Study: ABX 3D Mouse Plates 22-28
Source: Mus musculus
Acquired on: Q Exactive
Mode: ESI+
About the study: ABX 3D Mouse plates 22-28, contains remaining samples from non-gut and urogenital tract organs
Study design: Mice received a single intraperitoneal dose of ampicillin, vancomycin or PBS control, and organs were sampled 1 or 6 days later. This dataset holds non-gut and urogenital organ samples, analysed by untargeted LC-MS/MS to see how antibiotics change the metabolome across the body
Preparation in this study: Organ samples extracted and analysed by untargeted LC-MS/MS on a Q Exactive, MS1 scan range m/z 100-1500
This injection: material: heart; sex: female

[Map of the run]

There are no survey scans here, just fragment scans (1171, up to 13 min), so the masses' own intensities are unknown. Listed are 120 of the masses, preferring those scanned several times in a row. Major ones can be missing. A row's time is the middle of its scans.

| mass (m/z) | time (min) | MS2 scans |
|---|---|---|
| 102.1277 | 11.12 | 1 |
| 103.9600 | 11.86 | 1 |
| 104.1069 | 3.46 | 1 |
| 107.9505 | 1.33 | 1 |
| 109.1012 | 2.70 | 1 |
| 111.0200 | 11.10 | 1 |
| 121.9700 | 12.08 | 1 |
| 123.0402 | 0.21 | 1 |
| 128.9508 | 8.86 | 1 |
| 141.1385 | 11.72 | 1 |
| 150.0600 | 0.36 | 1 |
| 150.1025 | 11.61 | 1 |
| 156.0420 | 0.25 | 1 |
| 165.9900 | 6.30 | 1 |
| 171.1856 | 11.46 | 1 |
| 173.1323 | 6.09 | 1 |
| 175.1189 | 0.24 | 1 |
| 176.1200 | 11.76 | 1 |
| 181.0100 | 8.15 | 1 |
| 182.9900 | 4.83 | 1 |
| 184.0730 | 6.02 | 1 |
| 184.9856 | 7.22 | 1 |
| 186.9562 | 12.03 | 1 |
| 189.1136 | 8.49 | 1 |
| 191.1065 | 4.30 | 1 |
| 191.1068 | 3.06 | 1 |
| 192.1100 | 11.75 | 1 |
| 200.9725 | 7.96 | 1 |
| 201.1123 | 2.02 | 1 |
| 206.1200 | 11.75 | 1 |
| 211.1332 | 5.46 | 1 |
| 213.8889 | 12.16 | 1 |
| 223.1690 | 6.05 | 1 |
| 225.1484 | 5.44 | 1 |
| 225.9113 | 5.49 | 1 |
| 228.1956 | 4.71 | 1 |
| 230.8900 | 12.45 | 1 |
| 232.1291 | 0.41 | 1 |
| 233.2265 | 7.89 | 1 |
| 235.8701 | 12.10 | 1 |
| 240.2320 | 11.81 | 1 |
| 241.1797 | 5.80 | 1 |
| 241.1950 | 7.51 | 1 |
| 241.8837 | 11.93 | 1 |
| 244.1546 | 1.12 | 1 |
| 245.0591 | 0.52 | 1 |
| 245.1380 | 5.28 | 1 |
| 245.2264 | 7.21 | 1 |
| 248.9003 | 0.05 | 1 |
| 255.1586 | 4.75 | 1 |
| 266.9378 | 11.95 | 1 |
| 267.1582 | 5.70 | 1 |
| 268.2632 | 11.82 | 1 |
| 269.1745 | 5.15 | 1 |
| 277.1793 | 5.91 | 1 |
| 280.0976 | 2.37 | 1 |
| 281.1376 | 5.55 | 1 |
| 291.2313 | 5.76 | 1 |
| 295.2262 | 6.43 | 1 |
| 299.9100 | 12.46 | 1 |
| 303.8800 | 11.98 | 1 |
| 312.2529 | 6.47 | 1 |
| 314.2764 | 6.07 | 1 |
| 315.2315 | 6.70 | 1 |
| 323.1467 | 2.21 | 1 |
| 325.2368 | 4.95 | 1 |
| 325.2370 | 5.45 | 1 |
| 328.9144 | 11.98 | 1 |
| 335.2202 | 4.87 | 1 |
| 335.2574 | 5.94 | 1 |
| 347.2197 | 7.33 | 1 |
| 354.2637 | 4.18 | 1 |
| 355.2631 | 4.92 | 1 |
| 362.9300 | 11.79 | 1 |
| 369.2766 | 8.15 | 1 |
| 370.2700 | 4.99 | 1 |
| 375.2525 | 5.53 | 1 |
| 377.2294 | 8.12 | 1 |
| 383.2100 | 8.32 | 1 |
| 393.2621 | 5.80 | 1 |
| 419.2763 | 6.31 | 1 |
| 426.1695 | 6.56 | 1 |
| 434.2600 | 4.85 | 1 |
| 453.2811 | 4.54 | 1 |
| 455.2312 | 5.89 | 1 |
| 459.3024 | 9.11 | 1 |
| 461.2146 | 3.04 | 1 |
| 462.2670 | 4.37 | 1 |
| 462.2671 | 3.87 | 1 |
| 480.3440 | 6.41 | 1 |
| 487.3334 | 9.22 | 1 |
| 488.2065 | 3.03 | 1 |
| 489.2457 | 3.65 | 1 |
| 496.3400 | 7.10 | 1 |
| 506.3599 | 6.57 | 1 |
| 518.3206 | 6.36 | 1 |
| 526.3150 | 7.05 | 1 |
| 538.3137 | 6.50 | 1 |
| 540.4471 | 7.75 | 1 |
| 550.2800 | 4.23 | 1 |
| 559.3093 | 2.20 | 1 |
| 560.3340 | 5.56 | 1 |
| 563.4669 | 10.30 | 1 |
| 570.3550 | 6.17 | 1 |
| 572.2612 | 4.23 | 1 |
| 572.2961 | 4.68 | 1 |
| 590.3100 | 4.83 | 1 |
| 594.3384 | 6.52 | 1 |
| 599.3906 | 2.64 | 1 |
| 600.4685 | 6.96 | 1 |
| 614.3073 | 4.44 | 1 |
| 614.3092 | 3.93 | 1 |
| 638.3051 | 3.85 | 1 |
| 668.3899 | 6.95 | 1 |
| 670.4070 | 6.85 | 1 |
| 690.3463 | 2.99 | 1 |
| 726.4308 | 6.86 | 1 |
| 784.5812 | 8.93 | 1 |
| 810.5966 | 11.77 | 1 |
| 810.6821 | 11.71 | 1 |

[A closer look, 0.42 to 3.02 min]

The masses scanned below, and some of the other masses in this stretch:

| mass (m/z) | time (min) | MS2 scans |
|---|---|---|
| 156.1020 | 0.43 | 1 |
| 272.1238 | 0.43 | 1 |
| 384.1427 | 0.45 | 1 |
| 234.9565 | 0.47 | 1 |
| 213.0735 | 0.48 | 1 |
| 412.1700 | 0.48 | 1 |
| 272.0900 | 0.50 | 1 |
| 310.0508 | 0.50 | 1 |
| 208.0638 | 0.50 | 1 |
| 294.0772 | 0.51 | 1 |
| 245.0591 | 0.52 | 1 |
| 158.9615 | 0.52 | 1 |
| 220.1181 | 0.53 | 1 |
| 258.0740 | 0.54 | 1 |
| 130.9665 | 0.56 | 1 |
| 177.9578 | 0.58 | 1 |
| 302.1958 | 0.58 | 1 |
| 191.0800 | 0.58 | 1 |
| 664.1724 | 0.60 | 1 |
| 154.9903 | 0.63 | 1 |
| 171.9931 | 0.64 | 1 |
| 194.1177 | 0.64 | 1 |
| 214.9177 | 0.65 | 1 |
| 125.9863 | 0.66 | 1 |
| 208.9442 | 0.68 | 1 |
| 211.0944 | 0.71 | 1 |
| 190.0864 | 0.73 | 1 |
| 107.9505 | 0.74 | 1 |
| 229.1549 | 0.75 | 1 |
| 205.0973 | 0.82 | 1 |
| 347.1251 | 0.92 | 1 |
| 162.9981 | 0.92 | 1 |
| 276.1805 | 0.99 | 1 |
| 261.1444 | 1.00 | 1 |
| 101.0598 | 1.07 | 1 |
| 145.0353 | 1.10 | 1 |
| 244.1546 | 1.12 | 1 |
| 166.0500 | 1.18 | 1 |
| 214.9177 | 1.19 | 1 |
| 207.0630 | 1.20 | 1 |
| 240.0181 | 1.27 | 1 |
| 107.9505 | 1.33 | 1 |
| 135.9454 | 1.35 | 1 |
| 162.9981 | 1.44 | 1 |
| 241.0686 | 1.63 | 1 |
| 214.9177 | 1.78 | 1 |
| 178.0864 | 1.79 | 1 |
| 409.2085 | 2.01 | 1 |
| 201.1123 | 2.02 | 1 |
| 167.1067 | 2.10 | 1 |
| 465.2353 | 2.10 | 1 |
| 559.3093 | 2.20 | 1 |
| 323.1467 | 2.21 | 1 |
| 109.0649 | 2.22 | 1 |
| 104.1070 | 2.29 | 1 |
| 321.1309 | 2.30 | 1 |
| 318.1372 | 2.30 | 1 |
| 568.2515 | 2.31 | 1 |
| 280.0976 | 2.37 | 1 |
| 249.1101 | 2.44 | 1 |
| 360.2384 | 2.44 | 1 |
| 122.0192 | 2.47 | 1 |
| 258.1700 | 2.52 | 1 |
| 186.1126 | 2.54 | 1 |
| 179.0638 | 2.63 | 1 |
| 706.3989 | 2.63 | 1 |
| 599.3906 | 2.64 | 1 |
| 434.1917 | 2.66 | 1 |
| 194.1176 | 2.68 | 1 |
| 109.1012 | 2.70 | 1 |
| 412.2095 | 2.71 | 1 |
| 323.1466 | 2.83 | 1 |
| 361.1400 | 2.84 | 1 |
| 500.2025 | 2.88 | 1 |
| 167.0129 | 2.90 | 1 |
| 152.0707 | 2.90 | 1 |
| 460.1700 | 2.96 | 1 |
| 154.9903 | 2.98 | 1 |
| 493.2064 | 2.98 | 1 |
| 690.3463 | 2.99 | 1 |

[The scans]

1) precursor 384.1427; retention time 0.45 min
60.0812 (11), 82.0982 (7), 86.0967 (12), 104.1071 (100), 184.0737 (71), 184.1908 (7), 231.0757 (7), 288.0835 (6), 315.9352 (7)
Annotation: Tentatively the lipid LPC 6:2;O2 (C14H26NO9P, [M+H]+). Estimated probability 0.68.
Peak assignments: 288.0835 C8H19NO8P+ (loss of C6H8O) | 184.0737 C5H15NO4P+ | 104.1071 C5H14NO+ | 86.0967 C5H12N+ | 60.0812 C3H10N+

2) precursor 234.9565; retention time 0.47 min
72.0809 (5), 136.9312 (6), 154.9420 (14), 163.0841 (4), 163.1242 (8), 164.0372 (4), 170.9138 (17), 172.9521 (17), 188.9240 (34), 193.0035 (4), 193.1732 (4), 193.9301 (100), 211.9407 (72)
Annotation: Reads as inorganic or metal-containing ion. Estimated probability 0.80.

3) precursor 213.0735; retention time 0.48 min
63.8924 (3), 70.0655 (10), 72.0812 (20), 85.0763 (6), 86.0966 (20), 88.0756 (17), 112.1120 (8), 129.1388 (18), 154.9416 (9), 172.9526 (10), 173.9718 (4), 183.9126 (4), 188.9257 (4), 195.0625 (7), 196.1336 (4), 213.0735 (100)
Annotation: Losses from the precursor: H2O to 195.0625. Low-mass fragments fit 70.0655 C4H8N+. Commonly read as 70.0655 (proline immonium), though other structures fit.

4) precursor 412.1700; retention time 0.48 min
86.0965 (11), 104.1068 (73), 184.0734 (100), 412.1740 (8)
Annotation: Tentatively the lipid LPC 8:2;O2 (C16H30NO9P, [M+H]+). Estimated probability 0.62.
Peak assignments: 412.1740 C16H31NO9P+ (precursor) | 184.0734 C5H15NO4P+ | 104.1068 C5H14NO+ | 86.0965 C5H12N+

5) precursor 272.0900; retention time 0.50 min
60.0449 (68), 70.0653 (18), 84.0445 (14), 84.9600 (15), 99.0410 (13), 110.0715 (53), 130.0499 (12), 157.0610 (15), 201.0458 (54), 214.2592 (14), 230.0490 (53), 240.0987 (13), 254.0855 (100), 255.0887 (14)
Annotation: Low-mass fragments fit 130.0499 C5H8NO3+, 84.0445 C4H6NO+, 70.0653 C4H8N+, 60.0449 C2H6NO+. Commonly read as 70.0653 (proline immonium), though other structures fit.

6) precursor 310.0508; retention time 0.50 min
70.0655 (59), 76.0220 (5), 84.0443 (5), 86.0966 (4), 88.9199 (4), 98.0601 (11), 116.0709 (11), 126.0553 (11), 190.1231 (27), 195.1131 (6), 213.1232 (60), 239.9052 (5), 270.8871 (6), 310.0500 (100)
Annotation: Low-mass fragments fit 126.0553 C6H8NO2+, 98.0601 C5H8NO+, 86.0966 C5H12N+, 84.0443 C4H6NO+, 70.0655 C4H8N+. Commonly read as 70.0655 (proline immonium), though other structures fit.

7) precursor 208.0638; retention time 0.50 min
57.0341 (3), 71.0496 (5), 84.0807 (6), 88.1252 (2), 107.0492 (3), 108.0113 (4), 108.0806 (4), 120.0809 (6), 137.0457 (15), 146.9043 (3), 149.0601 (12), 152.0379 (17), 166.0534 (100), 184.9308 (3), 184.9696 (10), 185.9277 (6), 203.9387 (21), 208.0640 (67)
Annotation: Formula candidates: C7H14NO4S+, score 0.54. Top candidate: [M+H]+ of C7H13NO4S. If C7H14NO4S+: peaks explained: 166.0534 C5H12NO3S+, 152.0379 C4H10NO3S+, 108.0113 C2H6NO2S+, 84.0807 C5H10N+, 71.0496 C4H7O+. Losses from the precursor: C2H2O to 166.0534.

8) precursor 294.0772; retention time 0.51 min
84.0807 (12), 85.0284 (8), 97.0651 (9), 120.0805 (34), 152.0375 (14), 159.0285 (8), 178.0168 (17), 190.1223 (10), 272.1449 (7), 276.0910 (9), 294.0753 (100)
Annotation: Formula candidates: C12H17NNaO4S+, score 0.14. Low-mass fragments fit 97.0651 C6H9O+, 85.0284 C4H5O2+, 84.0807 C5H10N+. Commonly read as 84.0807 (lysine or pipecolate immonium), though other structures fit.

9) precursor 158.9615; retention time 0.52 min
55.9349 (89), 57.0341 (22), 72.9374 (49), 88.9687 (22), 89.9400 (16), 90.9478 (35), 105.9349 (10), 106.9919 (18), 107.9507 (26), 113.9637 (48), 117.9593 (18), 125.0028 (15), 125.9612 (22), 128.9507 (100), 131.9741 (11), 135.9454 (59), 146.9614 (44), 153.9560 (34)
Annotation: Reads as salt cluster ion. Estimated probability 0.80.

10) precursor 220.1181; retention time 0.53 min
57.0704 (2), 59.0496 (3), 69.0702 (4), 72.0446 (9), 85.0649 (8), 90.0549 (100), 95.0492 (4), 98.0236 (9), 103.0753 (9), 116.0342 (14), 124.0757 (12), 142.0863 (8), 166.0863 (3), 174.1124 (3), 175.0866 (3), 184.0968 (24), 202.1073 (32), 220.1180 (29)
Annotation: Putatively pantothenic acid (C9H17NO5, [M+H]+): CC(C)(CO)C(O)C(=O)NCCC(=O)O.
Peak assignments: 220.1180 C9H18NO5+ (precursor) | 202.1073 C9H16NO4+ (loss of H2O) | 184.0968 C9H14NO3+ (loss of 2 H2O) | 174.1124 C8H16NO3+ (loss of CH2O2) | 166.0863 C9H12NO2+ (loss of 3 H2O) | 142.0863 C7H12NO2+ (loss of C2H6O3) | 124.0757 C7H10NO+ | 116.0342 C4H6NO3+ from *C(=O)NCCC(=O)O | 103.0753 C5H11O2+ from *C(O)C(C)(C)CO | 98.0236 C4H4NO2+ | 95.0492 C6H7O+ | 90.0549 C3H8NO2+ | 85.0649 C5H9O+ | 72.0446 C3H6NO+ | 69.0702 C5H9+ | 59.0496 C3H7O+ | 57.0704 C4H9+

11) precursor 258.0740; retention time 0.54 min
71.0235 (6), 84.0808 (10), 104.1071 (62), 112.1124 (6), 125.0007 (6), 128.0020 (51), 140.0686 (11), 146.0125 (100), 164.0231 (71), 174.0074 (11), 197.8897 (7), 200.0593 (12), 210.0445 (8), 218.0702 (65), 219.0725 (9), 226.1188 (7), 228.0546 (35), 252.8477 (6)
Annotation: Appears at about the same time as scan 10, and together they fit one molecule, C9H17NO5, as [M+H]+ there and [M+K]+ here. Without that clue: Low-mass fragments fit 104.1071 C5H14NO+, 84.0808 C5H10N+, 71.0235 C2H3N2O+. Commonly read as 104.1071 (choline), though other structures fit.

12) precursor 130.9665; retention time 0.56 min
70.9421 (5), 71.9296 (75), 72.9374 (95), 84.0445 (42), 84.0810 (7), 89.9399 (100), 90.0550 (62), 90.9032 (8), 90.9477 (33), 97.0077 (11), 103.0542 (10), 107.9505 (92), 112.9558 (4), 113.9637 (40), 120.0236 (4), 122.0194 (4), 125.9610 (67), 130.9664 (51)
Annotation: Likely iron adduct ion: FeC2H5NO2+. Estimated probability 0.97.

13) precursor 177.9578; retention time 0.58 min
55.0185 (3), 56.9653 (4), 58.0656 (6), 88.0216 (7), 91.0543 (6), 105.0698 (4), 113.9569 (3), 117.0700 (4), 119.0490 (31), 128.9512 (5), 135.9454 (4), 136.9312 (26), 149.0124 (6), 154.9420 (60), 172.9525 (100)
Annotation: Reads as inorganic or metal-containing ion. Estimated probability 0.80.

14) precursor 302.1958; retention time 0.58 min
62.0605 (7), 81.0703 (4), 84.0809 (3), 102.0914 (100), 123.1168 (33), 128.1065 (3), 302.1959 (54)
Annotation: [M+H]+ of C15H27NO5; best candidate, uncertain: CC1(C)CC(OC(=O)CCC(=O)O)CC(C)(C)N1CCO. Estimated probability 0.65.
Ranked candidates for C15H27NO5 [M+H]+: 0.65 CC1(C)CC(OC(=O)CCC(=O)O)CC(C)(C)N1CCO | 0.05 CC1(C)CC(O)CC(C)(C)N1CCOC(=O)CCC(=O)O | 0.04 CCON1C(C)(C)CC(OC(=O)CCC(=O)O)CC1(C)C | 0.03 CC(O)N1C(C)(C)CC(OC(=O)CCC(=O)O)CC1(C)C | 0.23 none of these
Peak assignments: 302.1959 C15H28NO5+ (precursor) | 123.1168 C9H15+ | 102.0914 C5H12NO+ | 62.0605 C2H8NO+

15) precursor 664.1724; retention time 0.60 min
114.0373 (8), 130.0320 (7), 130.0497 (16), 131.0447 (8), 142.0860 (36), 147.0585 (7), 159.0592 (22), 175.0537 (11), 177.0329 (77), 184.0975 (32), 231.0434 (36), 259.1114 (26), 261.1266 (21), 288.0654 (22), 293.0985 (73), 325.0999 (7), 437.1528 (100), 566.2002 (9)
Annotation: Low-mass fragments fit 130.0497 C5H8NO3+.

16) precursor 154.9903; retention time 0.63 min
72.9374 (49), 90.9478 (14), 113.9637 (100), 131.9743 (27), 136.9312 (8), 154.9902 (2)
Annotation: Reads as inorganic or metal-containing ion. Estimated probability 0.80.

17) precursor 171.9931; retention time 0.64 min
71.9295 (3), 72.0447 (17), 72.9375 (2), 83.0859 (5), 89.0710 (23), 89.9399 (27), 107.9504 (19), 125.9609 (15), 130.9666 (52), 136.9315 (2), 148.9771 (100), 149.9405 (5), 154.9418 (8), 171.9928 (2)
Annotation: Reads as inorganic or metal-containing ion. Estimated probability 0.80.

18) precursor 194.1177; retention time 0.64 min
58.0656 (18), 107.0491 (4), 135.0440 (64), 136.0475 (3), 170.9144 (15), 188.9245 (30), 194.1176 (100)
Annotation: Tentatively (4-carboxyphenyl)methyl-trimethylazanium, C[N+](C)(C)Cc1ccc(C(=O)O)cc1 or a related isomer (C11H16NO2, [M]+). Estimated probability 0.52.
Ranked candidates for C11H16NO2 [M]+: 0.39 (4-carboxyphenyl)methyl-trimethylazanium, C[N+](C)(C)Cc1ccc(C(=O)O)cc1 | 0.03 (3-carboxyphenyl)methyl-trimethylazanium, C[N+](C)(C)Cc1cccc(C(=O)O)c1 | 0.58 none of these
Peak assignments: 194.1176 C11H16NO2+ (precursor) | 135.0440 C8H7O2+ (loss of C3H9N) | 107.0491 C7H7O+ (loss of C4H9NO) | 58.0656 C3H8N+

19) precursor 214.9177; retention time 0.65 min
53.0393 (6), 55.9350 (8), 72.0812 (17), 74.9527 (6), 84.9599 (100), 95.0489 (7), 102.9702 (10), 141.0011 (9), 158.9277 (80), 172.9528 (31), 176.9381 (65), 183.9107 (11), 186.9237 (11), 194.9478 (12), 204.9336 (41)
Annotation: Reads as inorganic or metal-containing ion. Estimated probability 0.80.

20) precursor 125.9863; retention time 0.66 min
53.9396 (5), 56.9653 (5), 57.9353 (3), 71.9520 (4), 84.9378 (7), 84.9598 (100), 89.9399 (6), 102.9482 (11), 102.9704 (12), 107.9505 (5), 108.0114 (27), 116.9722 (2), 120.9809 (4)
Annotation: Reads as inorganic or metal-containing ion. Estimated probability 0.80.

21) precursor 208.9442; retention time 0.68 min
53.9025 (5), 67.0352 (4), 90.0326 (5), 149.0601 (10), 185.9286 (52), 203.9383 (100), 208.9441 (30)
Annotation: Reads as inorganic or metal-containing ion. Estimated probability 0.80.

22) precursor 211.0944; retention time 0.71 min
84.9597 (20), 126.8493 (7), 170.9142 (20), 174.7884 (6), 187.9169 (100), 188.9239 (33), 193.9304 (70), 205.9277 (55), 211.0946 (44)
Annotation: Reads as inorganic or metal-containing ion. Estimated probability 0.80.

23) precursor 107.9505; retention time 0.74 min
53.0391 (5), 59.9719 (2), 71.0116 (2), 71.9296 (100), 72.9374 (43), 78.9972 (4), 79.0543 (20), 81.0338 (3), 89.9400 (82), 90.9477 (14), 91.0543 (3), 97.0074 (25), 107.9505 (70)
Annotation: Reads as inorganic or metal-containing ion. Estimated probability 0.80.

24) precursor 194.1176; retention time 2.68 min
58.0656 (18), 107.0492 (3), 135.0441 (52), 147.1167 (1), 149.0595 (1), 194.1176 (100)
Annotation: [M]+ of C11H16NO2; best candidate, uncertain: (4-carboxyphenyl)methyl-trimethylazanium, C[N+](C)(C)Cc1ccc(C(=O)O)cc1. Estimated probability 0.58.
Ranked candidates for C11H16NO2 [M]+: 0.58 (4-carboxyphenyl)methyl-trimethylazanium, C[N+](C)(C)Cc1ccc(C(=O)O)cc1 | 0.06 (3-carboxyphenyl)methyl-trimethylazanium, C[N+](C)(C)Cc1cccc(C(=O)O)c1 | 0.36 none of these
Peak assignments: 194.1176 C11H16NO2+ (precursor) | 135.0441 C8H7O2+ (loss of C3H9N) | 107.0492 C7H7O+ (loss of C4H9NO) | 58.0656 C3H8N+

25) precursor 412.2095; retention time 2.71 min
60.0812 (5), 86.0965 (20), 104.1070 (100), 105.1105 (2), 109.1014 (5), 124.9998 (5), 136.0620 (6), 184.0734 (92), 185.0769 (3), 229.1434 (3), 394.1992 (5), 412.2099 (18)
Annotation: Tentatively the lipid LPC 9:1;O (C17H34NO8P, [M+H]+). Estimated probability 0.76.
Peak assignments: 412.2099 C17H35NO8P+ (precursor) | 394.1992 C17H33NO7P+ (loss of H2O) | 184.0734 C5H15NO4P+ | 124.9998 C2H6O4P+ | 109.1014 C8H13+ | 104.1070 C5H14NO+ | 86.0965 C5H12N+ | 60.0812 C3H10N+

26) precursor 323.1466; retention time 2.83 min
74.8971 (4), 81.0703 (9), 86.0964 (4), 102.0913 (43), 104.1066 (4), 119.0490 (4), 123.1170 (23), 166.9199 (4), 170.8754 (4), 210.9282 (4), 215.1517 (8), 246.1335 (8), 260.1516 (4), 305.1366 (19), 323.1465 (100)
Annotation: Best ion formula, uncertain: C15H24NaO6+. This ion alone may not settle the call.

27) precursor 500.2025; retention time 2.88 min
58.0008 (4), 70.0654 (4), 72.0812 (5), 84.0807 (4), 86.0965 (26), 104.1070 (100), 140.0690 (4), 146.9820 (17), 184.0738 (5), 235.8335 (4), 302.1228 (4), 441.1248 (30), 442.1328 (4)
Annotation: Low-mass fragments fit 104.1070 C5H14NO+, 86.0965 C5H12N+, 72.0812 C4H10N+. Commonly read as 104.1070 (choline), though other structures fit.

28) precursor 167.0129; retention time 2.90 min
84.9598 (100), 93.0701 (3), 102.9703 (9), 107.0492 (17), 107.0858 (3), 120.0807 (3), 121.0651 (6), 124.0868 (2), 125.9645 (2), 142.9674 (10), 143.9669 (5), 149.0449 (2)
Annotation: Likely calcium adduct ion: CaC5H7N2O2+. Estimated probability 0.86.

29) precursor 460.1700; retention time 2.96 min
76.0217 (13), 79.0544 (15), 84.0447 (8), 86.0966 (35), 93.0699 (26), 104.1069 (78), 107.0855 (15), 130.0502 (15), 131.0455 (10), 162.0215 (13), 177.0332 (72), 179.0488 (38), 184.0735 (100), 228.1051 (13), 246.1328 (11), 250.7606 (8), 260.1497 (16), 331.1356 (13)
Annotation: Low-mass fragments fit 130.0502 C5H8NO3+, 107.0855 C8H11+, 104.1069 C5H14NO+, 93.0699 C7H9+, 86.0966 C5H12N+, 84.0447 C4H6NO+, 79.0544 C6H7+. Commonly read as 104.1069 (choline), though other structures fit.

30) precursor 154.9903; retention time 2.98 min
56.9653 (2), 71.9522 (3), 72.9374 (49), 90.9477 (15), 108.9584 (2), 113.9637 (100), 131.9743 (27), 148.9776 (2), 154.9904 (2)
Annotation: Reads as inorganic or metal-containing ion. Estimated probability 0.80.

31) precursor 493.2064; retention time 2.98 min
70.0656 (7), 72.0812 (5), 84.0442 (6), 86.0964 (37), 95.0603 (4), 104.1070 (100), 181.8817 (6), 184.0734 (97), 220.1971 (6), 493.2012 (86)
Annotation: Formula candidates: C26H29N4O6+, score 0.10. Low-mass fragments fit 104.1070 C5H14NO+, 86.0964 C5H12N+, 84.0442 C4H6NO+, 72.0812 C4H10N+, 70.0656 C4H8N+. Commonly read as 104.1070 (choline), though other structures fit.

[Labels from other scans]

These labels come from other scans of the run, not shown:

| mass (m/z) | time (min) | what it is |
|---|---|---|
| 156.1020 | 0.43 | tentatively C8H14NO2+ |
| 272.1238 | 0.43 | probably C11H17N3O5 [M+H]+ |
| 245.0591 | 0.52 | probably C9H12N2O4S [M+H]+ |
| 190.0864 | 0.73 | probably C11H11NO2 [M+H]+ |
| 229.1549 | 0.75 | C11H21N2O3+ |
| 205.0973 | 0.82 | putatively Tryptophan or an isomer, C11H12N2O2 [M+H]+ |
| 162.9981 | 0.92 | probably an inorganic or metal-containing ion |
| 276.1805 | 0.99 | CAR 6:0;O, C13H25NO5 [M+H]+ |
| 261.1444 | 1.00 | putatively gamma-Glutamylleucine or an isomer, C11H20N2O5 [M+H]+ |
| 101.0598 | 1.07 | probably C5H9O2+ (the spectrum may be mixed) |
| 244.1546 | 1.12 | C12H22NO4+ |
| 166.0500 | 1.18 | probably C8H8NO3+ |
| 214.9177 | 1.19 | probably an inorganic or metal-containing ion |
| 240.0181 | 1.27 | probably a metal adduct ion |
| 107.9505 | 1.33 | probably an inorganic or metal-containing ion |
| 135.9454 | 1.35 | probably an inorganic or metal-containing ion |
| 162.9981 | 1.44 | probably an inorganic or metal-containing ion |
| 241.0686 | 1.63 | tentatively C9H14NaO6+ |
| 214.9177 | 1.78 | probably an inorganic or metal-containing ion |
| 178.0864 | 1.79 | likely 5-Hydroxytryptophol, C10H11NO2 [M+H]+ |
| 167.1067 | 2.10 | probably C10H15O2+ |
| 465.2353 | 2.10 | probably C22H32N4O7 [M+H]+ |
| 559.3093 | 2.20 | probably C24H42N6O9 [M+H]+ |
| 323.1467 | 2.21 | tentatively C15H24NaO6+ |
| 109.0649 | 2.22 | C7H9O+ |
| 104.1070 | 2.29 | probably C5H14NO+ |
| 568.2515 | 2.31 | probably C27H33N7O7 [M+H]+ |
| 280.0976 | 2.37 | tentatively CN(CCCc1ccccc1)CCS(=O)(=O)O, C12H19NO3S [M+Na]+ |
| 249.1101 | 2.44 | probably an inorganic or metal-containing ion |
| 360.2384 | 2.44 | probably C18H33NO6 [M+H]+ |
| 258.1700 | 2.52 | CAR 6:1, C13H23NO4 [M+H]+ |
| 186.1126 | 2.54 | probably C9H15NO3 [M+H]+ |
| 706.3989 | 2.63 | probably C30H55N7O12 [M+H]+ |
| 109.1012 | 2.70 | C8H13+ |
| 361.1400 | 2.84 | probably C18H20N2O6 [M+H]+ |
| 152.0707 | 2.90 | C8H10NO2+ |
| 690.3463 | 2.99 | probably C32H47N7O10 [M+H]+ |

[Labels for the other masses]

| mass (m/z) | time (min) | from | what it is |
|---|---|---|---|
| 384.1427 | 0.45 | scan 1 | tentatively LPC 6:2;O2, C14H26NO9P [M+H]+ |
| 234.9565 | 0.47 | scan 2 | probably an inorganic or metal-containing ion |
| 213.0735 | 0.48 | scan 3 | unknown |
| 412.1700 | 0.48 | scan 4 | tentatively LPC 8:2;O2, C16H30NO9P [M+H]+ |
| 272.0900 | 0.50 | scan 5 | unknown |
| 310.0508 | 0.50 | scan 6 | unknown |
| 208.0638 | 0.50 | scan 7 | unknown |
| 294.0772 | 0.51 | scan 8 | unknown |
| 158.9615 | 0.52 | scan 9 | probably a salt cluster ion |
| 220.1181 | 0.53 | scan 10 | putatively pantothenic acid, C9H17NO5 [M+H]+ |
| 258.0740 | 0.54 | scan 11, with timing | probably [M+K]+ of the molecule that gives 220.1181 (putatively pantothenic acid) |
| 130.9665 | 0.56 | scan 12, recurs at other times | probably an iron adduct ion (perhaps background, or a peak's tail) |
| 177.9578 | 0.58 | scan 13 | probably an inorganic or metal-containing ion |
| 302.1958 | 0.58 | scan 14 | tentatively CC1(C)CC(OC(=O)CCC(=O)O)CC(C)(C)N1CCO, C15H27NO5 [M+H]+, usually a lab contaminant |
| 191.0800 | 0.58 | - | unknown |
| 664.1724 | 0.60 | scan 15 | unknown |
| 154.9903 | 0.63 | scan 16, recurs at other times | probably an inorganic or metal-containing ion (perhaps background, or a peak's tail) |
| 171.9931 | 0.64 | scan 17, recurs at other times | probably an inorganic or metal-containing ion (perhaps background, or a peak's tail) |
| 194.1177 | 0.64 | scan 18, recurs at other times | tentatively (4-carboxyphenyl)methyl-trimethylazanium or an isomer, C11H16NO2 [M]+, usually a lab contaminant (perhaps background, or a peak's tail) |
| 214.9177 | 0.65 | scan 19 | probably an inorganic or metal-containing ion |
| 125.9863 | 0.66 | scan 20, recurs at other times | probably an inorganic or metal-containing ion (perhaps background, or a peak's tail) |
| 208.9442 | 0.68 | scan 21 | probably an inorganic or metal-containing ion |
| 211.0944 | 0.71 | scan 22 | probably an inorganic or metal-containing ion |
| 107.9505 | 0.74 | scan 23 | probably an inorganic or metal-containing ion |
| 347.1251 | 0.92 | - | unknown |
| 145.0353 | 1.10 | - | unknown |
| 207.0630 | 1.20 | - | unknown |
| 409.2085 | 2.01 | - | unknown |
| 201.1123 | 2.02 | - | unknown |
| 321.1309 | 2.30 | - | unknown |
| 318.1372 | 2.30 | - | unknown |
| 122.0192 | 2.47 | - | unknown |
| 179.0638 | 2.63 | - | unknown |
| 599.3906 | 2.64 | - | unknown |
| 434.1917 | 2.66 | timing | probably [M+Na]+ of the molecule that gives 412.2095 (tentatively LPC 9:1;O) |
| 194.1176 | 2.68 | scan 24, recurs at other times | tentatively (4-carboxyphenyl)methyl-trimethylazanium, C11H16NO2 [M]+, usually a lab contaminant (perhaps background, or a peak's tail) |
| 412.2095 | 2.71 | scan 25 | tentatively LPC 9:1;O, C17H34NO8P [M+H]+ |
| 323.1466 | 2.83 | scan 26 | tentatively C15H24NaO6+ |
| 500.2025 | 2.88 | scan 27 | unknown |
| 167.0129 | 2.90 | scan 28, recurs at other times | probably a calcium adduct ion (perhaps background, or a peak's tail) |
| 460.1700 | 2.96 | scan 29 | unknown |
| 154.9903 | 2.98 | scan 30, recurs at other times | probably an inorganic or metal-containing ion (perhaps background, or a peak's tail) |
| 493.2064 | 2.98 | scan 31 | unknown |

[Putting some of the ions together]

- At 0.53 min, 2 masses probably come from one molecule, putatively pantothenic acid (C9H17NO5): 220.1181 [M+H]+ and 258.0740 [M+K]+.
- At 2.71 min, 2 masses probably come from one molecule, tentatively LPC 9:1;O (C17H34NO8P): 412.2095 [M+H]+ and 434.1917 [M+Na]+.